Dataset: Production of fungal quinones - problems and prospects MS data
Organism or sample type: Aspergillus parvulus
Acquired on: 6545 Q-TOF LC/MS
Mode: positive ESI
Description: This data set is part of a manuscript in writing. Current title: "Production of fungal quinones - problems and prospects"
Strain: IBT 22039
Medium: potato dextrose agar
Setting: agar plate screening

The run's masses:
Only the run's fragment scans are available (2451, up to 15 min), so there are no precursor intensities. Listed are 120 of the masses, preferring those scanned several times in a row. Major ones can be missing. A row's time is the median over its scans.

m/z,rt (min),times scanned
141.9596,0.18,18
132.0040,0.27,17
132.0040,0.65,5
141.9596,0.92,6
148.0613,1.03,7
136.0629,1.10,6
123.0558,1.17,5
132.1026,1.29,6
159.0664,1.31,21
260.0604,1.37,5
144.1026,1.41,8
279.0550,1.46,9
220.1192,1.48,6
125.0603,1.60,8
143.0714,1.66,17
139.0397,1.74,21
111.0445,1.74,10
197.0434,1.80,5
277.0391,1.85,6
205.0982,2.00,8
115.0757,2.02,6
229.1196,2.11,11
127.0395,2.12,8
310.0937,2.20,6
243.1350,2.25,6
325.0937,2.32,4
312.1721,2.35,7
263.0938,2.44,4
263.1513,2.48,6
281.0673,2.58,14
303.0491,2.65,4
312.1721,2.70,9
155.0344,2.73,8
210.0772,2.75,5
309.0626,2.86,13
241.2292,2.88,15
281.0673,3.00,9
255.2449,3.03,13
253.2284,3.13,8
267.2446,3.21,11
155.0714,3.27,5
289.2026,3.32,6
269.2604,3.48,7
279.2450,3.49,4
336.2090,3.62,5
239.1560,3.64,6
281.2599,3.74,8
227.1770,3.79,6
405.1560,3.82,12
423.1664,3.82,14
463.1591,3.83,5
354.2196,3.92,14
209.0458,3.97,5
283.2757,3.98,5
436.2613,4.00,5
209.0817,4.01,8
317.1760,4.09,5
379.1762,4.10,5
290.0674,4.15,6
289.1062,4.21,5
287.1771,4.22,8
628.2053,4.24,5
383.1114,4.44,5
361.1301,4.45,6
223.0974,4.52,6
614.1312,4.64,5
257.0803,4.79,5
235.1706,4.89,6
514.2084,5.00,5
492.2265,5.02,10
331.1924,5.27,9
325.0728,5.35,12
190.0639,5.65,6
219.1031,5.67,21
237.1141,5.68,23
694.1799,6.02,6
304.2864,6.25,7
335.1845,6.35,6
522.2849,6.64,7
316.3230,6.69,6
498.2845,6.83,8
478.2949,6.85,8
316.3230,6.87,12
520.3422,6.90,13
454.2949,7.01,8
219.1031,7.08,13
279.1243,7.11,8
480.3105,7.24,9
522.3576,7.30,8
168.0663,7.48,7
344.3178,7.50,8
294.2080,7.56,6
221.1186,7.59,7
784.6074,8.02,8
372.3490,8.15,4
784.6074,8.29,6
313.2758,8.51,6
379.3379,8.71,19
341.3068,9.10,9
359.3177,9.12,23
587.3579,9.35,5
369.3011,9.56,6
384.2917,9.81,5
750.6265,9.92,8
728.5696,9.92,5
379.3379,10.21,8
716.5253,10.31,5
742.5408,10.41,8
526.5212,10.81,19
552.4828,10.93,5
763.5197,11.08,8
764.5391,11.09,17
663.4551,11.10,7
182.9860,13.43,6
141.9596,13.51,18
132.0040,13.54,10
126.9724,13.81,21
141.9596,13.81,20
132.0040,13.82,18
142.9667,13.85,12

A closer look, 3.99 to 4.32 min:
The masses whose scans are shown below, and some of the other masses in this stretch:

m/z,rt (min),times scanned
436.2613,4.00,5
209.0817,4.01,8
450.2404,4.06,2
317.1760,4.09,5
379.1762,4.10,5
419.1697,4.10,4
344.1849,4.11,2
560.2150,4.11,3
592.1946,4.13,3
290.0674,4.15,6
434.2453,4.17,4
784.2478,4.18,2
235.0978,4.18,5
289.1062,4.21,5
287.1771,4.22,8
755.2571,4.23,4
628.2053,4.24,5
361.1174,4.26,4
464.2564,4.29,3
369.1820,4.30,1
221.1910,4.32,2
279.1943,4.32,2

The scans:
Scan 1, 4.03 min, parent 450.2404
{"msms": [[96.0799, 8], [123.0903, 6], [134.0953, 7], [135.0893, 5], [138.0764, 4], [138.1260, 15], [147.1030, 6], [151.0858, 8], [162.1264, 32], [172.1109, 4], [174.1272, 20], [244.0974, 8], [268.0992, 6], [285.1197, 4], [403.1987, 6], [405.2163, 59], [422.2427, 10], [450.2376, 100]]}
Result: Likely formula C26H31N3O4 ([M+H]+, ion C26H32N3O4+). Class: Carboxylic acids and derivatives.
Ranked candidates for C26H31N3O4 [M+H]+: Cycloexpansamine A, CC1(C)CC(=O)c2c(O)ccc3c2N1C(=O)C31CC23CN4CCCC4(CC2C1(C)C)C(=O)N3 (0.12); none of these (0.88)
Assigned peaks: 96.0799 = C6H10N+; 123.0903 = C7H11N2+; 134.0953 = C9H12N+; 138.1260 = C9H16N+; 147.1030 = C10H13N+•; 151.0858 = C8H11N2O+; 162.1264 = C11H16N+; 172.1109 = C12H14N+; 174.1272 = C12H16N+; 244.0974 = C17H12N2+•; 285.1197 = C16H17N2O3+; 403.1987 = C25H27N2O3+; 405.2163 = C25H29N2O3+; 422.2427 = C25H32N3O3+; 450.2376 = C26H32N3O4+ precursor

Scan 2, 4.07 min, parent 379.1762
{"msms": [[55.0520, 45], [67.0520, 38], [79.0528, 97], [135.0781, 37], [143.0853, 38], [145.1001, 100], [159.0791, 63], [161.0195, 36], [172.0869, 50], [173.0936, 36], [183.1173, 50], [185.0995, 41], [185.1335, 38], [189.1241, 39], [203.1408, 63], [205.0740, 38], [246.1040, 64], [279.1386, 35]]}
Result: Ion formula C20H27O7+; adduct and structure open. This scan alone may not settle the call.

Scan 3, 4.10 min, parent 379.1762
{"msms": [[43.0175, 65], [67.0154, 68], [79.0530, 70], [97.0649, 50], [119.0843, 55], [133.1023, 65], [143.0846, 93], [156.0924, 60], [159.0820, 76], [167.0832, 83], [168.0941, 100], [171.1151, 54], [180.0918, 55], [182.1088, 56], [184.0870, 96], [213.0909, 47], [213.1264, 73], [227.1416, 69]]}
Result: Likely formula C20H26O7 ([M+H]+, ion C20H27O7+).
Ranked candidates for C20H26O7 [M+H]+: Cnicin, C=C(C(=O)OC1CC(C)=CCCC(CO)=CC2OC(=O)C(=C)C21)C(O)CO (0.26); none of these (0.74)
Assigned peaks: 43.0175 = C2H3O+; 79.0530 = C6H7+; 97.0649 = C6H9O+; 119.0843 = C9H11+; 143.0846 = C11H11+; 156.0924 = C12H12+•; 171.1151 = C13H15+; 180.0918 = C14H12+•; 182.1088 = C14H14+•; 184.0870 = C13H12O+•; 213.1264 = C15H17O+; 227.1416 = C16H19O+

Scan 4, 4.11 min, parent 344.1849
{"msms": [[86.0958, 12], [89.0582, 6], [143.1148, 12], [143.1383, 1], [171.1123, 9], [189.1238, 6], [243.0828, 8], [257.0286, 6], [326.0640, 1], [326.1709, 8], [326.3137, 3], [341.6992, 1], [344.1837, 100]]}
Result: Losses from the precursor: H2O to 326.1709. Fragments with one fitting formula: 89.0582 C4H9O2+, 86.0958 C5H12N+.

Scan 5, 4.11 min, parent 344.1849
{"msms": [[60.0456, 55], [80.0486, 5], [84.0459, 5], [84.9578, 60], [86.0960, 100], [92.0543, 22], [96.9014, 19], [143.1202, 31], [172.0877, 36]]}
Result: Fragments with one fitting formula: 86.0960 C5H12N+, 80.0486 C5H6N+.

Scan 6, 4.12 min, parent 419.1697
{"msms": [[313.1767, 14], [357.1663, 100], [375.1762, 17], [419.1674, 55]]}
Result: Likely formula C20H28O8 ([M+Na]+, ion C20H28NaO8+).
Ranked candidates for C20H28O8 [M+Na]+: C=C1C2=CC(=O)C(C)(CC3OC(O)(C(C)CC)C(C)(C(=O)O)C3C(O)C1O)O2 (0.10); none of these (0.90)
Assigned peaks: 313.1767 = C18H26NaO3+; 357.1663 = C19H26NaO5+; 375.1762 = C19H28NaO6+; 419.1674 = C20H28NaO8+ precursor

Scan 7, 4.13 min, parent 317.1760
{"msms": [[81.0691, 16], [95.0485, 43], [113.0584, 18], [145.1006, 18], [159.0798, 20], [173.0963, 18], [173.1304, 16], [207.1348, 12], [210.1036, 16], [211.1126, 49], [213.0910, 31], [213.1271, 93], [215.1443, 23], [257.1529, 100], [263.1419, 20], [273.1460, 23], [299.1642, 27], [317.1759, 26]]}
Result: Best ion formula, uncertain: C19H25O4+.
Assigned peaks: 81.0691 = C6H9+; 95.0485 = C6H7O+; 113.0584 = C6H9O2+; 145.1006 = C11H13+; 159.0798 = C11H11O+; 173.1304 = C13H17+; 210.1036 = C15H14O+•; 213.1271 = C15H17O+; 257.1529 = C17H21O2+; 263.1419 = C19H19O+; 273.1460 = C17H21O3+; 317.1759 = C19H25O4+ precursor

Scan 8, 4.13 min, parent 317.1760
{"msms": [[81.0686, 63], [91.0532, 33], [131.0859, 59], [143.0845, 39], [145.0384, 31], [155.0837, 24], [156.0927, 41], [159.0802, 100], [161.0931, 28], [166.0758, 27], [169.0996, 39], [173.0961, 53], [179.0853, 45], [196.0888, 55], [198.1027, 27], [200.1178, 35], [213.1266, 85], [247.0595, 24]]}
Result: Best ion formula, uncertain: C19H25O4+.
Assigned peaks: 81.0686 = C6H9+; 91.0532 = C7H7+; 143.0845 = C11H11+; 155.0837 = C12H11+; 156.0927 = C12H12+•; 159.0802 = C11H11O+; 166.0758 = C13H10+•; 169.0996 = C13H13+; 198.1027 = C14H14O+•; 200.1178 = C14H16O+•; 213.1266 = C15H17O+

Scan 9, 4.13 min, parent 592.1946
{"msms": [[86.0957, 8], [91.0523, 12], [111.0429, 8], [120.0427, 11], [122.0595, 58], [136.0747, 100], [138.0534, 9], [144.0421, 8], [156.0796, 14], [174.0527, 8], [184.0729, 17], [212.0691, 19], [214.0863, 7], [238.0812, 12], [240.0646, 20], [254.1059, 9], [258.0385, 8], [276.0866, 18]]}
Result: Fragments with one fitting formula: 156.0796 C11H10N+, 122.0595 C7H8NO+, 86.0957 C5H12N+.

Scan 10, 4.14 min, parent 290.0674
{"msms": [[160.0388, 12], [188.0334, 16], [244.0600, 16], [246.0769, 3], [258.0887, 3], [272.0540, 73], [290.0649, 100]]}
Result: Likely formula C14H11NO6 ([M+H]+, ion C14H12NO6+).
Assigned peaks: 160.0388 = C9H6NO2+; 188.0334 = C10H6NO3+; 244.0600 = C13H10NO4+; 272.0540 = C14H10NO5+; 290.0649 = C14H12NO6+ precursor

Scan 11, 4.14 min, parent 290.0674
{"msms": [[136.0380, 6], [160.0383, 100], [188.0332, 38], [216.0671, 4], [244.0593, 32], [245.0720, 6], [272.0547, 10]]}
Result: Likely formula C14H11NO6 ([M+H]+, ion C14H12NO6+).
Assigned peaks: 136.0380 = C7H6NO2+; 160.0383 = C9H6NO2+; 188.0332 = C10H6NO3+; 244.0593 = C13H10NO4+; 272.0547 = C14H10NO5+

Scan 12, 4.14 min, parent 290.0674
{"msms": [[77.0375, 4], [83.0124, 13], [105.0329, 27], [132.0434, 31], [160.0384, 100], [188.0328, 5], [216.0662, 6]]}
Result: Ion formula C14H12NO6+; adduct and structure open.
Assigned peaks: 77.0375 = C6H5+; 83.0124 = C4H3O2+; 105.0329 = C7H5O+; 132.0434 = C8H6NO+; 160.0384 = C9H6NO2+; 188.0328 = C10H6NO3+

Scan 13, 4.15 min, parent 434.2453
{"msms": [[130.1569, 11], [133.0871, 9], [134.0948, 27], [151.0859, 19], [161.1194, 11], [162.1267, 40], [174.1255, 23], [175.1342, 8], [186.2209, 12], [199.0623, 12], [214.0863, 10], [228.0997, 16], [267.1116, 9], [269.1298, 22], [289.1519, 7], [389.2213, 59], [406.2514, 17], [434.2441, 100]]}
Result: Fragments with one fitting formula: 162.1267 C11H16N+, 134.0948 C9H12N+. Candidate ion formulas, none certain: C26H32N3O3+ 0.29.

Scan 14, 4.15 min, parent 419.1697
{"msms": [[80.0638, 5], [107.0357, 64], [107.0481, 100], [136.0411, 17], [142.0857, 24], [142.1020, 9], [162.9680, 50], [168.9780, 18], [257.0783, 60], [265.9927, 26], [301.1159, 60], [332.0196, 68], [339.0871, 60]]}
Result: Ion formula C20H28NaO8+; adduct and structure open. This scan alone may not settle the call.

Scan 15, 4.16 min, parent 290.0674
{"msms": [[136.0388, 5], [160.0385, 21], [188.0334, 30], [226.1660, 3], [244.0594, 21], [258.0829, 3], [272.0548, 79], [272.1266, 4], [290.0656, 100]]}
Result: Likely formula C14H11NO6 ([M+H]+, ion C14H12NO6+).
Assigned peaks: 136.0388 = C7H6NO2+; 160.0385 = C9H6NO2+; 188.0334 = C10H6NO3+; 244.0594 = C13H10NO4+; 272.0548 = C14H10NO5+; 290.0656 = C14H12NO6+ precursor

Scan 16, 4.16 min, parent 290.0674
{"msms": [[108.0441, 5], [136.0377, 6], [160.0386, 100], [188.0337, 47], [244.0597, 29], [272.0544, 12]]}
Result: Likely formula C14H11NO6 ([M+H]+, ion C14H12NO6+).
Assigned peaks: 108.0441 = C6H6NO+; 136.0377 = C7H6NO2+; 160.0386 = C9H6NO2+; 188.0337 = C10H6NO3+; 244.0597 = C13H10NO4+; 272.0544 = C14H10NO5+

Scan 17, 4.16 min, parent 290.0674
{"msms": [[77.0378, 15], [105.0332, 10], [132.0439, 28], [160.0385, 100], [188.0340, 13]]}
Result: Ion formula C14H12NO6+; adduct and structure open.
Assigned peaks: 77.0378 = C6H5+; 105.0332 = C7H5O+; 132.0439 = C8H6NO+; 160.0385 = C9H6NO2+; 188.0340 = C10H6NO3+

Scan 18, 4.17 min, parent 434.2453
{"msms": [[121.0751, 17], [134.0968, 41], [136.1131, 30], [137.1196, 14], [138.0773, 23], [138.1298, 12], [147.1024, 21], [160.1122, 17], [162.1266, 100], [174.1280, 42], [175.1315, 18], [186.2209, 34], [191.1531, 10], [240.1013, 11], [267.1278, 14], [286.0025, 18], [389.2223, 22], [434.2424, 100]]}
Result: Best ion formula, uncertain: C26H32N3O3+. This scan alone may not settle the call.

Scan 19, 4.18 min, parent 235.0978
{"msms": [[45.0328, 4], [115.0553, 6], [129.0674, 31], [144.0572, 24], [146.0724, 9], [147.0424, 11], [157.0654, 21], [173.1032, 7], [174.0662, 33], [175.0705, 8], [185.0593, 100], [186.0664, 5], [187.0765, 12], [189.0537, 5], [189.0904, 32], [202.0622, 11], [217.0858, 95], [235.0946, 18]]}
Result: Ion formula C13H15O4+; adduct and structure open. This scan alone may not settle the call.
Assigned peaks: 45.0328 = C2H5O+; 147.0424 = C9H7O2+; 174.0662 = C11H10O2+•; 185.0593 = C12H9O2+; 189.0537 = C11H9O3+; 189.0904 = C12H13O2+; 202.0622 = C12H10O3+•; 235.0946 = C13H15O4+ precursor

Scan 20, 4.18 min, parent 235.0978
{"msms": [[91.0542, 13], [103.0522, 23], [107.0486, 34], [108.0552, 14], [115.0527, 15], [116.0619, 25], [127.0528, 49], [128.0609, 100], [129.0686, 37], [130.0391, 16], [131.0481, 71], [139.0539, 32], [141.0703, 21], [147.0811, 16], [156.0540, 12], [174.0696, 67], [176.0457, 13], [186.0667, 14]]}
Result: Likely formula C13H14O4 ([M+H]+, ion C13H15O4+).
Assigned peaks: 91.0542 = C7H7+; 107.0486 = C7H7O+; 108.0552 = C7H8O+•; 115.0527 = C9H7+; 116.0619 = C9H8+•; 127.0528 = C10H7+; 128.0609 = C10H8+•; 129.0686 = C10H9+; 131.0481 = C9H7O+; 139.0539 = C11H7+; 176.0457 = C10H8O3+•; 186.0667 = C12H10O2+•

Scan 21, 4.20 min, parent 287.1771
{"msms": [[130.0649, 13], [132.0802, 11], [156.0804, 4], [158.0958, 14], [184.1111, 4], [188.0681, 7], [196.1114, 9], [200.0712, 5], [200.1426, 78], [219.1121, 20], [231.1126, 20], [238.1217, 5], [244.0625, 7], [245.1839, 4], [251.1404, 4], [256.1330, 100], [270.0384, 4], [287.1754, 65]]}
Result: Losses from the precursor: C5H8 to 219.1121. Candidate ion formulas, none certain: C17H23N2O2+ 0.89. If right, neutral C17H22N2O2, [M+H]+. If C17H23N2O2+: assigned product ions: 256.1330 C16H18NO2+, 238.1217 C16H16NO+, 231.1126 C13H15N2O2+, 219.1121 C12H15N2O2+, 200.1426 C14H18N+, 196.1114 C14H14N+, 188.0681 C11H10NO2+, 184.1111 C13H14N+, 158.0958 C11H12N+, 156.0804 C11H10N+, 132.0802 C9H10N+, 130.0649 C9H8N+.

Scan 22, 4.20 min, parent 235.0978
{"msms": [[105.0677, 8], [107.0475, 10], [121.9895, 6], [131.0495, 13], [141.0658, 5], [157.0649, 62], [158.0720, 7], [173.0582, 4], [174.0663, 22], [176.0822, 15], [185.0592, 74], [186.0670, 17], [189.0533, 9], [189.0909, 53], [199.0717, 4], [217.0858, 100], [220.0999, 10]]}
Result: Ion formula C13H15O4+; adduct and structure open. This scan alone may not settle the call.

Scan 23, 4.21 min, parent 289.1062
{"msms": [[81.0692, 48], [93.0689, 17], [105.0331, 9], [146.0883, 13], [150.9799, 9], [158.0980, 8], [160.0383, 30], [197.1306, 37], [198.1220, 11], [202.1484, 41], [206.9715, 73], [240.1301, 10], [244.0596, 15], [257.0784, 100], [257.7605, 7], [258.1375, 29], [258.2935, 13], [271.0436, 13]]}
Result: Fragments with one fitting formula: 93.0689 C7H9+, 81.0692 C6H9+.

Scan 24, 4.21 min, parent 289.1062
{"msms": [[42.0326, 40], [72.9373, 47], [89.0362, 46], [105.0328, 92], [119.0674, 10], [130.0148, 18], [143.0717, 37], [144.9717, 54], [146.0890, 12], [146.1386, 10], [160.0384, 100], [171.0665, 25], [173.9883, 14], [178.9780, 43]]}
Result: Fragments with one fitting formula: 146.1386 C5H16N5+, 42.0326 C2H4N+.

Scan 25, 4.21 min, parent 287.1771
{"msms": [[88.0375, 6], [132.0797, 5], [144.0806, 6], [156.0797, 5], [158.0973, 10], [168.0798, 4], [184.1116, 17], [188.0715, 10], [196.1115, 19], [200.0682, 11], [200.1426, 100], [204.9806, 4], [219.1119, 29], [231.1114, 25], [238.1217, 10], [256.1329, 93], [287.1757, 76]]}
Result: Losses from the precursor: C4H8 to 231.1114, C5H8 to 219.1119, C3H9NO2 to 196.1115. Candidate ion formulas, none certain: C17H23N2O2+ 0.89. If right, neutral C17H22N2O2, [M+H]+. If C17H23N2O2+: fragment formulas: 256.1329 C16H18NO2+, 238.1217 C16H16NO+, 231.1114 C13H15N2O2+, 219.1119 C12H15N2O2+, 200.1426 C14H18N+, 200.0682 C12H10NO2+, 196.1115 C14H14N+, 184.1116 C13H14N+, 168.0798 C12H10N+, 156.0797 C11H10N+, 144.0806 C10H10N+, 132.0797 C9H10N+.

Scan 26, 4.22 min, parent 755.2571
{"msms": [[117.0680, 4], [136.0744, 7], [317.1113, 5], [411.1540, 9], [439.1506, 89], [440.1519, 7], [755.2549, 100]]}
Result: Candidate ion formulas, none certain: C42H40N2NaO10+ 0.08.

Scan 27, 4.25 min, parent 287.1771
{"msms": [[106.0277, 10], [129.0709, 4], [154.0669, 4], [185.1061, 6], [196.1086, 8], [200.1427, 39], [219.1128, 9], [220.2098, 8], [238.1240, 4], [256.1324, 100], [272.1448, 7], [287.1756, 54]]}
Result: Losses from the precursor: CH5N to 256.1324. Candidate ion formulas, none certain: C17H23N2O2+ 0.54. If right, neutral C17H22N2O2, [M+H]+. If C17H23N2O2+: peaks explained: 256.1324 C16H18NO2+, 200.1427 C14H18N+, 185.1061 C12H13N2+, 106.0277 C6H4NO+.

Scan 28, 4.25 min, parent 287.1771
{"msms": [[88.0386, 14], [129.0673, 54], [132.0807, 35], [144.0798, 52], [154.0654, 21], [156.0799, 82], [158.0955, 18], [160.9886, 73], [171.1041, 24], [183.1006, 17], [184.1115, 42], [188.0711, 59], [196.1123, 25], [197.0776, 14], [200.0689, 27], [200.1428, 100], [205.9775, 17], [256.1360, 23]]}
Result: Likely formula C17H22N2O2 ([M+H]+, ion C17H23N2O2+).
Ranked candidates for C17H22N2O2 [M+H]+: CNC(Cc1c[nH]c2cccc(CC=C(C)C)c12)C(=O)O (0.22); COC(=O)C1Cc2c([nH]c3ccccc23)C(CC(C)C)N1 (0.15); CCCCC1NC(C(=O)OC)Cc2c1[nH]c1ccccc21 (0.11); none of these (0.52)
Assigned peaks: 88.0386 = C3H6NO2+; 132.0807 = C9H10N+; 144.0798 = C10H10N+; 156.0799 = C11H10N+; 158.0955 = C11H12N+; 171.1041 = C12H13N+•; 184.1115 = C13H14N+; 200.0689 = C12H10NO2+; 200.1428 = C14H18N+

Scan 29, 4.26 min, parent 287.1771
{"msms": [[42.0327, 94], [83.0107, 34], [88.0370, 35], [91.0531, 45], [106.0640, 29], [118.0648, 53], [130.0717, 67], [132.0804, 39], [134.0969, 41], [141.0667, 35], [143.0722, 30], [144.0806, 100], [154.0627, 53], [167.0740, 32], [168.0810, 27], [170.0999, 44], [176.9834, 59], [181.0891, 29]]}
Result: Likely formula C17H22N2O2 ([M+H]+, ion C17H23N2O2+).

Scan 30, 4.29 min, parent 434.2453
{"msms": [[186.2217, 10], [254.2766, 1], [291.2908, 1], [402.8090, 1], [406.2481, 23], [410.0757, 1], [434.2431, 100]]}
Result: Likely formula C26H31N3O3 ([M+H]+, ion C26H32N3O3+). This scan alone may not settle the call.
Ranked candidates for C26H31N3O3 [M+H]+: CC1(C)C=Cc2c(ccc3c2NC2C3CC34NC(=O)C5(CCCN5C3=O)CC4C2(C)C)O1 (0.28); CC1(C)CC(=O)c2c(ccc3c4c([nH]c23)C(C)(C)C2CC35CCCN3CC2(C4)NC5=O)O1 (0.06); none of these (0.66)
Assigned peaks: 406.2481 = C25H32N3O2+; 434.2431 = C26H32N3O3+ precursor

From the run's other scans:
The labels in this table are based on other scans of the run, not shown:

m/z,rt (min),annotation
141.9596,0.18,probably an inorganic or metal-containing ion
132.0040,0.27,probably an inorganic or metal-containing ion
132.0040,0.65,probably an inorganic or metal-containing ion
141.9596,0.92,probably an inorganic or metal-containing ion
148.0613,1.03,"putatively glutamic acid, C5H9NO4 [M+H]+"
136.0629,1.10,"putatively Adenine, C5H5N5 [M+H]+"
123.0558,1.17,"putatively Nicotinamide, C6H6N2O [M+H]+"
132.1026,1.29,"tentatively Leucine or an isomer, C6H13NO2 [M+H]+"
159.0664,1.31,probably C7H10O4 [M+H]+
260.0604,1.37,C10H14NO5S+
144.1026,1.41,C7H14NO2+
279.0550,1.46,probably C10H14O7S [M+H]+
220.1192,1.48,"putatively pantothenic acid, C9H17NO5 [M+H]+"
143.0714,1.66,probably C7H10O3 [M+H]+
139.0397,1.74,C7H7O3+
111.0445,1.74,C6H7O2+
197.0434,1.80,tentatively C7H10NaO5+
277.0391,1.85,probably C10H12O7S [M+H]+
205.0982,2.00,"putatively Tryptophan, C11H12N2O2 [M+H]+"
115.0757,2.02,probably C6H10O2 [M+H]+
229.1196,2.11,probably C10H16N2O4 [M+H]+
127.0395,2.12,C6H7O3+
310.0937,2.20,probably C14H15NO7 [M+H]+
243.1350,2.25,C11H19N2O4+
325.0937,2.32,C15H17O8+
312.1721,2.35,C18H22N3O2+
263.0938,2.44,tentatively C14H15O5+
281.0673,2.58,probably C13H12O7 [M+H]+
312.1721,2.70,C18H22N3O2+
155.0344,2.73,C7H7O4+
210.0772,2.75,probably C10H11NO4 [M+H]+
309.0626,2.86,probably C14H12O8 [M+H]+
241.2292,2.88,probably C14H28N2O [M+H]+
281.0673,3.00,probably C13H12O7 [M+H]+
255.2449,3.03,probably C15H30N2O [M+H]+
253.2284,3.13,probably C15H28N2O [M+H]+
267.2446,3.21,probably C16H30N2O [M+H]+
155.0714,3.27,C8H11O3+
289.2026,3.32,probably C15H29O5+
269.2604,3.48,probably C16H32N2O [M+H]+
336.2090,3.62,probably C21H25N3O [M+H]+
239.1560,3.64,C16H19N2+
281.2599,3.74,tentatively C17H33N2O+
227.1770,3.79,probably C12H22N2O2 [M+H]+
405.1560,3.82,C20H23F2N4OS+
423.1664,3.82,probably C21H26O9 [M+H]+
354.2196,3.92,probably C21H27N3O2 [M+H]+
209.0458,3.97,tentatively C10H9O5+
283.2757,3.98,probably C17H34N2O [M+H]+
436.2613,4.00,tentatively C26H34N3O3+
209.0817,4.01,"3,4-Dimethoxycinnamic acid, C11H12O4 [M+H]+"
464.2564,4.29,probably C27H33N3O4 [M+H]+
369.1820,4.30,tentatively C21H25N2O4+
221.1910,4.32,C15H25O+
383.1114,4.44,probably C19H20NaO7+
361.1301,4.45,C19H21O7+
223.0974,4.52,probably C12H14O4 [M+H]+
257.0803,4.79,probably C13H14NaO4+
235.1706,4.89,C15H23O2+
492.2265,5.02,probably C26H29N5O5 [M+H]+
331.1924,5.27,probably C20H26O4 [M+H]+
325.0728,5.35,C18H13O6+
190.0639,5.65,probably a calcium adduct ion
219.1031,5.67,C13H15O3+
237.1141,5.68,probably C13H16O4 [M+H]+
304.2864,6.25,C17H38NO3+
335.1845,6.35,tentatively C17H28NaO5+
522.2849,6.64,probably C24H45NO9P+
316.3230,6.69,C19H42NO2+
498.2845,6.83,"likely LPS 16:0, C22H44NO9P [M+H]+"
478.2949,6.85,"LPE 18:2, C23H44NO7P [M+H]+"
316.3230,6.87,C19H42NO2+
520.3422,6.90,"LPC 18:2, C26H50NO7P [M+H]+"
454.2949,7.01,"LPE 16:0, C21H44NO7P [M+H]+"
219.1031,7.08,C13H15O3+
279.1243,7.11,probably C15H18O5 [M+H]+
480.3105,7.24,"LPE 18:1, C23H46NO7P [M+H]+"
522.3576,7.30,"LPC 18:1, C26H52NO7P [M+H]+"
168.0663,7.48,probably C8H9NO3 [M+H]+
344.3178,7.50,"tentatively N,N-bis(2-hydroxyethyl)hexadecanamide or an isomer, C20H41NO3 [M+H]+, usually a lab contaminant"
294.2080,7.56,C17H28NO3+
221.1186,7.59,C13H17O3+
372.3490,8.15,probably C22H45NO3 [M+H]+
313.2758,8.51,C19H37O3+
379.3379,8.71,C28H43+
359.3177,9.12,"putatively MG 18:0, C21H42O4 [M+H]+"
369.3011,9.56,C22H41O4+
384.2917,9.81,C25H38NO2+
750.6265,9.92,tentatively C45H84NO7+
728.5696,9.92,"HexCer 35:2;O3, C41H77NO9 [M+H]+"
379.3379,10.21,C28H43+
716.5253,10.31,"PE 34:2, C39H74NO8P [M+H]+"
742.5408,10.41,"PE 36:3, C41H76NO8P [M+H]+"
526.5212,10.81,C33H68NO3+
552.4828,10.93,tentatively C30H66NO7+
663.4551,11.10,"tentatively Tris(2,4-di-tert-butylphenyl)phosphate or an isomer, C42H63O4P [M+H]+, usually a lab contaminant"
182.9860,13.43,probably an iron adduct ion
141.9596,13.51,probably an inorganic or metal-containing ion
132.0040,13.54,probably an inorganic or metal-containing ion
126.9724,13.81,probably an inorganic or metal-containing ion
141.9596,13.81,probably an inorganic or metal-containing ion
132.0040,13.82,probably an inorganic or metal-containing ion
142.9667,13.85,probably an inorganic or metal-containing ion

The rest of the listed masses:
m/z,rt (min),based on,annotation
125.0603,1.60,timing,probably [M+H-H2O]+ of the molecule that gives 143.0714 (C7H10O3)
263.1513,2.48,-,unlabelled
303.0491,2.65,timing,probably [M+Na]+ of the molecule that gives 281.0673 (C13H12O7)
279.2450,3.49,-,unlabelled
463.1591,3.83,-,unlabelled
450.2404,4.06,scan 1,probably C26H31N3O4 [M+H]+
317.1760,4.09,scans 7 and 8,tentatively C19H25O4+
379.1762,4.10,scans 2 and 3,probably C20H26O7 [M+H]+
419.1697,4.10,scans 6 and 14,probably C20H28O8 [M+Na]+
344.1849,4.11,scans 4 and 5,unlabelled
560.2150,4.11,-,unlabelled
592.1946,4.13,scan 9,unlabelled
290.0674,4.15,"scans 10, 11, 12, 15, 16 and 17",probably C14H11NO6 [M+H]+
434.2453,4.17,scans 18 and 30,probably C26H31N3O3 [M+H]+
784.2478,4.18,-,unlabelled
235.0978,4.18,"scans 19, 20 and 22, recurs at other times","probably C13H14O4 [M+H]+ (perhaps background, or a peak's tail)"
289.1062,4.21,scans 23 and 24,unlabelled
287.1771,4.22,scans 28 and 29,probably C17H22N2O2 [M+H]+
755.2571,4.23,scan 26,unlabelled
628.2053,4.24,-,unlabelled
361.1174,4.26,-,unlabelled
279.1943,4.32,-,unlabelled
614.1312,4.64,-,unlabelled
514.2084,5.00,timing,probably [M+Na]+ of the molecule that gives 492.2265 (C26H29N5O5)
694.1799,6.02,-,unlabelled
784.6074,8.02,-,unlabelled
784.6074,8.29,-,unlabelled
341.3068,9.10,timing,probably [M+H-H2O]+ of the molecule that gives 359.3177 (putatively MG 18:0)
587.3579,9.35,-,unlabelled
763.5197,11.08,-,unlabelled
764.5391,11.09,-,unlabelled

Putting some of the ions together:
- At 1.66 min, 2 masses probably come from one molecule, C7H10O3: 143.0714 [M+H]+ and 125.0603 [M+H-H2O]+.
- At 2.58 min, 2 masses probably come from one molecule, C13H12O7: 281.0673 [M+H]+ and 303.0491 [M+Na]+.
- At 5.02 min, 2 masses probably come from one molecule, C26H29N5O5: 492.2265 [M+H]+ and 514.2084 [M+Na]+.
- At 9.12 min, 2 masses probably come from one molecule, putatively MG 18:0 (C21H42O4): 359.3177 [M+H]+ and 341.3068 [M+H-H2O]+.